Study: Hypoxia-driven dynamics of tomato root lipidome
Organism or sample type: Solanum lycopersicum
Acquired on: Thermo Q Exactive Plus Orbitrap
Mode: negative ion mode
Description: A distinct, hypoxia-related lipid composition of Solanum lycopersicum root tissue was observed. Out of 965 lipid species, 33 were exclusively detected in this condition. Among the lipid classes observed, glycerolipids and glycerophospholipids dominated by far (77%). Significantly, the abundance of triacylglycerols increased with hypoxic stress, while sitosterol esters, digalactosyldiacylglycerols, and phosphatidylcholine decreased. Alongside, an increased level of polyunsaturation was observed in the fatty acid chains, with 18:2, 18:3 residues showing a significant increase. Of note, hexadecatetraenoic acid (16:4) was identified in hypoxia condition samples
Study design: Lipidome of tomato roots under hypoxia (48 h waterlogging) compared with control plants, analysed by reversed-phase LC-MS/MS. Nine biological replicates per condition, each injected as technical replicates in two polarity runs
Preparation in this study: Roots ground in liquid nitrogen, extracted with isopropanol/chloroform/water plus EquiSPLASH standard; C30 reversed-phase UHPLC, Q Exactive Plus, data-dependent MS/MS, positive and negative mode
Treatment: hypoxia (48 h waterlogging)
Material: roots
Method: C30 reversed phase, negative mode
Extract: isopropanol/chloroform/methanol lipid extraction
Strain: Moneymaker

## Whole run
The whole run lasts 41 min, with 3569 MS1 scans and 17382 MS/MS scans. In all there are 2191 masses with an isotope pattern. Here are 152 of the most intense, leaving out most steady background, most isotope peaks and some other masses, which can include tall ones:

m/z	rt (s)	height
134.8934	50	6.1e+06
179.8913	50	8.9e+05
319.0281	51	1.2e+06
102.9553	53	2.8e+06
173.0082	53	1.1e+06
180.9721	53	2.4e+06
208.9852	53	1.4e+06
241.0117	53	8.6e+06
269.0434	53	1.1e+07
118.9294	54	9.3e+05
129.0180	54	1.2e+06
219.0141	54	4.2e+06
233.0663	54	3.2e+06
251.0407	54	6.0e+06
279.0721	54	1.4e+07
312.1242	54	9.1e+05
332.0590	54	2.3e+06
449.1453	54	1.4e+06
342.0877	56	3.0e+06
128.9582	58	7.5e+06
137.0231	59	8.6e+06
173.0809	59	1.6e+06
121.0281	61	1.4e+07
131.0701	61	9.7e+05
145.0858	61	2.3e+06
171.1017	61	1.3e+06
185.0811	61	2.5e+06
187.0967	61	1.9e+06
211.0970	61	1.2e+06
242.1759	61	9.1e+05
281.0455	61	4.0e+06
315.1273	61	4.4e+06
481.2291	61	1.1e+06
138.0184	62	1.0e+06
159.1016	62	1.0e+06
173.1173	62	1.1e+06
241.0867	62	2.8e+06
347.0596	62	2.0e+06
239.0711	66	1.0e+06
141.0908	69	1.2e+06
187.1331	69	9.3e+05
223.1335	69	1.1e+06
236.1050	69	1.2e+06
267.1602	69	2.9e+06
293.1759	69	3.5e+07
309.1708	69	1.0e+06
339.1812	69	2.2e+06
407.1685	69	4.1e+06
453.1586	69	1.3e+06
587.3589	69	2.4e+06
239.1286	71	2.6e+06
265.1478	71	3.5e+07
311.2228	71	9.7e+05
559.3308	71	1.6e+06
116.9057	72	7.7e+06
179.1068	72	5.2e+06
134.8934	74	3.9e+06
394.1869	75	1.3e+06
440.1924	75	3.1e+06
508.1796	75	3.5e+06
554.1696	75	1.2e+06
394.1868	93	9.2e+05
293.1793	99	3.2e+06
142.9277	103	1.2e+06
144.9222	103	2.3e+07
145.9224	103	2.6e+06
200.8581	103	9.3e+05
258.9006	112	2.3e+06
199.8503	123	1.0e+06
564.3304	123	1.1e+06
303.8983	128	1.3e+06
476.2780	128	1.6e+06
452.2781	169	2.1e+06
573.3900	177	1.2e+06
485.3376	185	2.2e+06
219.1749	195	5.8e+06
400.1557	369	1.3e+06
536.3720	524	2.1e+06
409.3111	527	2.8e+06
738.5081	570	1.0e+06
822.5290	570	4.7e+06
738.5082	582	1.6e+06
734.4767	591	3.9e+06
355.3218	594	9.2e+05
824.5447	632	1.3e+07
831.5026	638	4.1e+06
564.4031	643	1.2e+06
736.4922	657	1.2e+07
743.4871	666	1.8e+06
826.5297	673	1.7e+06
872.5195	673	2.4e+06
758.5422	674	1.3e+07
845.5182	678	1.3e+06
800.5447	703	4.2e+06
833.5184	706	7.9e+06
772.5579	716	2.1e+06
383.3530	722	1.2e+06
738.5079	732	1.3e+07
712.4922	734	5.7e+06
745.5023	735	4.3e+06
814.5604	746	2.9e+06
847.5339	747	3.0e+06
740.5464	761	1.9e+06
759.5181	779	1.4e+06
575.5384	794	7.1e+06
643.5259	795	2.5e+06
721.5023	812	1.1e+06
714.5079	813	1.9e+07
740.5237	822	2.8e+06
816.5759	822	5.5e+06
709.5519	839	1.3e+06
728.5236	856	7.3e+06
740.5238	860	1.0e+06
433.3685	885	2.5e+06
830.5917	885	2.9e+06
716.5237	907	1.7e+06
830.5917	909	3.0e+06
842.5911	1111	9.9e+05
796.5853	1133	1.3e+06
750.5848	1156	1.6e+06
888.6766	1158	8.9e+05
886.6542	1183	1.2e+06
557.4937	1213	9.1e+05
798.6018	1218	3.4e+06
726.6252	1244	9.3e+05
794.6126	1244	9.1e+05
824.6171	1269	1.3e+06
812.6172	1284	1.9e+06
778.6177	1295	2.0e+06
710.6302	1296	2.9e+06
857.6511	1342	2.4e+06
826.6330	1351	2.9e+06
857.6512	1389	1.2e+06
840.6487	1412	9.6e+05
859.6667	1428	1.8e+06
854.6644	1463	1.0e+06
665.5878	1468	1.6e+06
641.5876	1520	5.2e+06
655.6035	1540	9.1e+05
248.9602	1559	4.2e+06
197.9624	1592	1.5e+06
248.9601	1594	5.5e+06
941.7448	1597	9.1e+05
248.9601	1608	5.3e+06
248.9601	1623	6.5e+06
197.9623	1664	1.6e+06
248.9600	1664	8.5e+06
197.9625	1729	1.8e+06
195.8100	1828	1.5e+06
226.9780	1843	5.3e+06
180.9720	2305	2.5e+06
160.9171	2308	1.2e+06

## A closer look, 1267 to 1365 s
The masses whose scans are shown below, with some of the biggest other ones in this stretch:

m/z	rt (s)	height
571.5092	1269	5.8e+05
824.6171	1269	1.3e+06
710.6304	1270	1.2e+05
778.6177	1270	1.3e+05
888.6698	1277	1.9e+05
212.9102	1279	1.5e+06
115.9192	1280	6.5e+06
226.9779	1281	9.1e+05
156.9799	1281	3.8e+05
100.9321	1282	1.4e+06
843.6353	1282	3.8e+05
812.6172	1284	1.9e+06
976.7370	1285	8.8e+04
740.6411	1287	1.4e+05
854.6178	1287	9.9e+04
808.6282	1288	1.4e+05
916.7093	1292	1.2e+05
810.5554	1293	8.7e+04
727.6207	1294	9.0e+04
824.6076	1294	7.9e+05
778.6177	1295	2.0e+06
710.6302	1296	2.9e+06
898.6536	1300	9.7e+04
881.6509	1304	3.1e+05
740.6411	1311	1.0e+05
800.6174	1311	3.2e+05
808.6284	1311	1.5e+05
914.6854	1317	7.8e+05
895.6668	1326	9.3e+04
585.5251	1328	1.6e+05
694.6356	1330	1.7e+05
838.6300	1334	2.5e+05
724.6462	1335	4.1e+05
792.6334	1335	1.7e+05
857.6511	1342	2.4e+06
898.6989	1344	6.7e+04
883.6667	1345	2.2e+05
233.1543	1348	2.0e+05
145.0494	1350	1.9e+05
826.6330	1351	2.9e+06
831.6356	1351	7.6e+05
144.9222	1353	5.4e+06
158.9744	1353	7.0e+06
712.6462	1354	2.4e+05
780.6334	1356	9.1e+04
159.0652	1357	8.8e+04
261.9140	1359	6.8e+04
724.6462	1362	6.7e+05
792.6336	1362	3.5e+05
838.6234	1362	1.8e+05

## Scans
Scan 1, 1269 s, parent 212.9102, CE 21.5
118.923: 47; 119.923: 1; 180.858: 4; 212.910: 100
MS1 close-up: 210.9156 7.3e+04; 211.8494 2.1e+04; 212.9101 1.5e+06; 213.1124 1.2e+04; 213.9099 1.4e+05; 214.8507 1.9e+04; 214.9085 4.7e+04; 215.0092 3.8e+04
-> Likely inorganic or metal-containing ion. (p = 0.80)

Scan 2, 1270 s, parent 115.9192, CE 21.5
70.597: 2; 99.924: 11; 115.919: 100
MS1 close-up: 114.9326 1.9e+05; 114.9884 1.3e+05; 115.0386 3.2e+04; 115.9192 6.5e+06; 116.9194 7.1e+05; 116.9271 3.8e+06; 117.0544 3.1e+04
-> Likely inorganic or metal-containing ion. This scan alone may not settle the call. (p = 0.78)

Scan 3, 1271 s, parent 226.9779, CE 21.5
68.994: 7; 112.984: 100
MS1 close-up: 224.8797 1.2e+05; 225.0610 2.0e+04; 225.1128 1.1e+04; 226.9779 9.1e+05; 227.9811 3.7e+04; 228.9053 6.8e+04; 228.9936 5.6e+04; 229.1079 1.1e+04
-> Likely inorganic or metal-containing ion. This scan alone may not settle the call. (p = 0.78)

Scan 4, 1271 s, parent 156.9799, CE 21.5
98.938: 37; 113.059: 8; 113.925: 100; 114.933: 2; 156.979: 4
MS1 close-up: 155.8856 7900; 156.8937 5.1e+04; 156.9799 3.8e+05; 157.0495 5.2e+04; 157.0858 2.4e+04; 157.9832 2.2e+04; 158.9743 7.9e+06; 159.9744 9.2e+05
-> Likely inorganic or metal-containing ion. (p = 0.80)

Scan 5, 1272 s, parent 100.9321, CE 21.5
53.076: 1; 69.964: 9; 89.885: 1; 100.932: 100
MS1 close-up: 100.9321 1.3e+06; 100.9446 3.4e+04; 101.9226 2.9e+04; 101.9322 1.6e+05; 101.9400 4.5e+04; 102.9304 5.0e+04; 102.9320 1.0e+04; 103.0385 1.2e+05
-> Likely inorganic or metal-containing ion. This scan alone may not settle the call. (p = 0.78)

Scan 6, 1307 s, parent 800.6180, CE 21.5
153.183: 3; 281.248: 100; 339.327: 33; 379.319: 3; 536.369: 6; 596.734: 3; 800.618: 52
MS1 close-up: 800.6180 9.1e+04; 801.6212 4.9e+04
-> Likely formula C45H88NO8P ([M-H]-, ion C45H87NO8P-). (p = 1.00). Likely class: Glycerophospholipids.
Peak formulas, by exact mass: 800.618 = precursor; 339.327 = C22H43O2-; 281.248 = C18H33O2-

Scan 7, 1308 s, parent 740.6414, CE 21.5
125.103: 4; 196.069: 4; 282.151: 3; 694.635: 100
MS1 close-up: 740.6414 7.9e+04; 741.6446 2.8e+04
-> Composition C44H86NO7-; not identified further. (p = 0.95). Likely class: Sphingolipids.
Peak formulas, by exact mass: 694.635 = C43H84NO5- (loss of CH2O2)

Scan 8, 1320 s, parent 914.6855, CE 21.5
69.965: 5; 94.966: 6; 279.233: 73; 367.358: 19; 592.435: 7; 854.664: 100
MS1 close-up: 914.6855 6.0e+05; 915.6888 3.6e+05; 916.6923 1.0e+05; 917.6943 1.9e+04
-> The fragments point to phosphatidylcholine: PC 18:2_24:0, C50H96NO8P, [M+HCOO]-.
Peak formulas, by exact mass: 854.664 = C49H93NO8P- (loss of C2H4O2); 592.435 = C31H63NO7P-; 367.358 = C24H47O2-; 279.233 = C18H31O2-

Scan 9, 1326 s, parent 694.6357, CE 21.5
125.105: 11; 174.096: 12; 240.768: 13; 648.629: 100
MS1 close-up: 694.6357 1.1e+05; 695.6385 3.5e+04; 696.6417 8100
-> Composition C43H84NO5-; not identified further. (p = 0.97).
Peak formulas, by exact mass: 648.629 = C42H82NO3- (loss of CH2O2)

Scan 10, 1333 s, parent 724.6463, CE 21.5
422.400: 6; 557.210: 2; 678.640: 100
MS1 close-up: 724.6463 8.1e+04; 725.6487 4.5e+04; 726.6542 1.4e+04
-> Composition C44H86NO6-; not identified further. (p = 1.00).
Peak formulas, by exact mass: 678.640 = C43H84NO4- (loss of CH2O2); 422.400 = C27H52NO2-

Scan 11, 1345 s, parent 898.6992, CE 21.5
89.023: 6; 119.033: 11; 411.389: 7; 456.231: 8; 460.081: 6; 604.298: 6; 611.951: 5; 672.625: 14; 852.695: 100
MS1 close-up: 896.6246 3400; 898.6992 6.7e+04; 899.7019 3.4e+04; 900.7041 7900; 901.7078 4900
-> Composition C51H96NO11-; not identified further. (p = 0.97). Likely class: Sphingolipids.
Peak formulas, by exact mass: 852.695 = C50H94NO9- (loss of CH2O2)

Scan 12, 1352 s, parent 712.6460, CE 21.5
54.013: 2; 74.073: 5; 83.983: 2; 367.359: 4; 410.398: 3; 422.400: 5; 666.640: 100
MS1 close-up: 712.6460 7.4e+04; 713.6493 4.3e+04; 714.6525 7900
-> Composition C43H86NO6-; not identified further. (p = 1.00). Likely class: Sphingolipids.
Peak formulas, by exact mass: 666.640 = C42H84NO4- (loss of CH2O2); 422.400 = C27H52NO2-

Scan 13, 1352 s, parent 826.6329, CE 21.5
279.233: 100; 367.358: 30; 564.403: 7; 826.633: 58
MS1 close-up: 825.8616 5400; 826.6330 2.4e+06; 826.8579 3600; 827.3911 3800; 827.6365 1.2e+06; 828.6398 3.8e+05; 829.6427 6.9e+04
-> phosphatidylethanolamine; PE 18:2_24:0; C47H90NO8P; [M-H]-.
Peak formulas, by exact mass: 826.633 = precursor; 564.403 = C29H59NO7P-; 367.358 = C24H47O2-; 279.233 = C18H31O2-

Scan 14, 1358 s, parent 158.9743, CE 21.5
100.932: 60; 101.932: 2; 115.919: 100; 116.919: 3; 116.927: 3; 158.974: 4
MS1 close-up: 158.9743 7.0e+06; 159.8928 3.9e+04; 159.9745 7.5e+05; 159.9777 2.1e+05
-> Likely inorganic or metal-containing ion. (p = 0.80)

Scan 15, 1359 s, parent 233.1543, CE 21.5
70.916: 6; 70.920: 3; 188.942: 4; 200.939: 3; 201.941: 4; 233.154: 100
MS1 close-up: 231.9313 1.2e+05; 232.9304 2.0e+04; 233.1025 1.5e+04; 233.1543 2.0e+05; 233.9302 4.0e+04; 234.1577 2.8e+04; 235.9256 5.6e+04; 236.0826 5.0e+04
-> Likely inorganic or metal-containing ion. This scan alone may not settle the call. (p = 0.78)

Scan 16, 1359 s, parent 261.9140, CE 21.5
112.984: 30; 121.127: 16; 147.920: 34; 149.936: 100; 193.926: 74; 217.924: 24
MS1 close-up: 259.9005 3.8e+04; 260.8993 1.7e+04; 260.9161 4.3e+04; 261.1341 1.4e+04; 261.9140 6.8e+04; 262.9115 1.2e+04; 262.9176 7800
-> Likely inorganic or metal-containing ion. (p = 0.80)

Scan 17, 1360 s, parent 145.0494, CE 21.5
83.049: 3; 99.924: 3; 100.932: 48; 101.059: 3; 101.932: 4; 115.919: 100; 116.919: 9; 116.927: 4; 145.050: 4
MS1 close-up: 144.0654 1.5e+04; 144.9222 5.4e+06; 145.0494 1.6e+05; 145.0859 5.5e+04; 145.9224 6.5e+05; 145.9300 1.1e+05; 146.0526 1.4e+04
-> Likely inorganic or metal-containing ion. (p = 0.80) The spectrum may be mixed.

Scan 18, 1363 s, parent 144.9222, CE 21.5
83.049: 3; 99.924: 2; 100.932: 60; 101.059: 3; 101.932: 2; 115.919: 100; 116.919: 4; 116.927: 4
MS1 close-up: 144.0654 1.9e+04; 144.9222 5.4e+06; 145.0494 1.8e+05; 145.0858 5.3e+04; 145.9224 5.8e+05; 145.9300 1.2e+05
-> Likely inorganic or metal-containing ion. (p = 0.80)

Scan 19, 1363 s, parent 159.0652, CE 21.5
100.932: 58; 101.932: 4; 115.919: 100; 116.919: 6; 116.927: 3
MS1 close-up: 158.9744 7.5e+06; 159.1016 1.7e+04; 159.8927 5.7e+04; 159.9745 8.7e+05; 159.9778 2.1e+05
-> Likely inorganic or metal-containing ion. (p = 0.80) The spectrum may be mixed.

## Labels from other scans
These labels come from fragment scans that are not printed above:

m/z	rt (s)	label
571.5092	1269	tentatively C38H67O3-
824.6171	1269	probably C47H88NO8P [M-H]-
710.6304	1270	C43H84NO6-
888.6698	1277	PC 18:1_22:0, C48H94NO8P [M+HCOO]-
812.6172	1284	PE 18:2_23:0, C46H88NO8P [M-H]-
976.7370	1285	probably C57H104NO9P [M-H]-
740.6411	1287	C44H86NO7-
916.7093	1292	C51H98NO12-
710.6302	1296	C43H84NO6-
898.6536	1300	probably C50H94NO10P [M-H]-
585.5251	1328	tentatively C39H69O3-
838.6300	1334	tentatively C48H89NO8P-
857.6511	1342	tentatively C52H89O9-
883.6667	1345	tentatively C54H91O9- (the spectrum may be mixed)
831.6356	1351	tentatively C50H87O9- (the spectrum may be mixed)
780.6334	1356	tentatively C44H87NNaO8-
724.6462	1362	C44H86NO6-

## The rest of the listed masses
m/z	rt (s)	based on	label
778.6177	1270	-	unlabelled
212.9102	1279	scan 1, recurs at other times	probably an inorganic or metal-containing ion (perhaps background, or a peak's tail)
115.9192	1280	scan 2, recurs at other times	probably an inorganic or metal-containing ion (perhaps background, or a peak's tail)
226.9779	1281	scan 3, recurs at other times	probably an inorganic or metal-containing ion (perhaps background, or a peak's tail)
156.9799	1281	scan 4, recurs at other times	probably an inorganic or metal-containing ion (perhaps background, or a peak's tail)
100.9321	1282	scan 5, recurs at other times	probably an inorganic or metal-containing ion (perhaps background, or a peak's tail)
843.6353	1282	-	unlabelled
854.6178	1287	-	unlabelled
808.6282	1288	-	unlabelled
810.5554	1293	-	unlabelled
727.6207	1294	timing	probably [M+NO3]- of the molecule that gives 710.6302 (C42H83NO4)
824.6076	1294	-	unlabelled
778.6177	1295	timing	probably [M+HCOO+HCOONa]- of the molecule that gives 710.6302 (C42H83NO4)
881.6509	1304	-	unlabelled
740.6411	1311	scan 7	C44H86NO7-
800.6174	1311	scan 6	probably C45H88NO8P [M-H]-
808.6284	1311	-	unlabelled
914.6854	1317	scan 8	PC 18:2_24:0, C50H96NO8P [M+HCOO]-
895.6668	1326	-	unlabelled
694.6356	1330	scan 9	C43H84NO5-
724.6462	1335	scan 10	C44H86NO6-
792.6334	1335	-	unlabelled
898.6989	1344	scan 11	C51H96NO11-
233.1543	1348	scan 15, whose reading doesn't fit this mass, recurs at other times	unlabelled (perhaps background, or a peak's tail)
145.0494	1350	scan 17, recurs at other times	probably an inorganic or metal-containing ion (perhaps background, or a peak's tail)
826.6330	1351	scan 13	PE 18:2_24:0, C47H90NO8P [M-H]-
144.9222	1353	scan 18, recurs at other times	probably an inorganic or metal-containing ion (perhaps background, or a peak's tail)
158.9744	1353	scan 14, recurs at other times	probably an inorganic or metal-containing ion (perhaps background, or a peak's tail)
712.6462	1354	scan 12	C43H86NO6-
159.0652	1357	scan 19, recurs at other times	probably an inorganic or metal-containing ion (perhaps background, or a peak's tail)
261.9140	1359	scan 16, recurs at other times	probably an inorganic or metal-containing ion (perhaps background, or a peak's tail)
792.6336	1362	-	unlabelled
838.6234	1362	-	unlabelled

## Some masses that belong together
- At 1296 s, 3 masses probably come from one molecule, C42H83NO4: 710.6302 [M+HCOO]-, 727.6207 [M+NO3]- and 778.6177 [M+HCOO+HCOONa]-.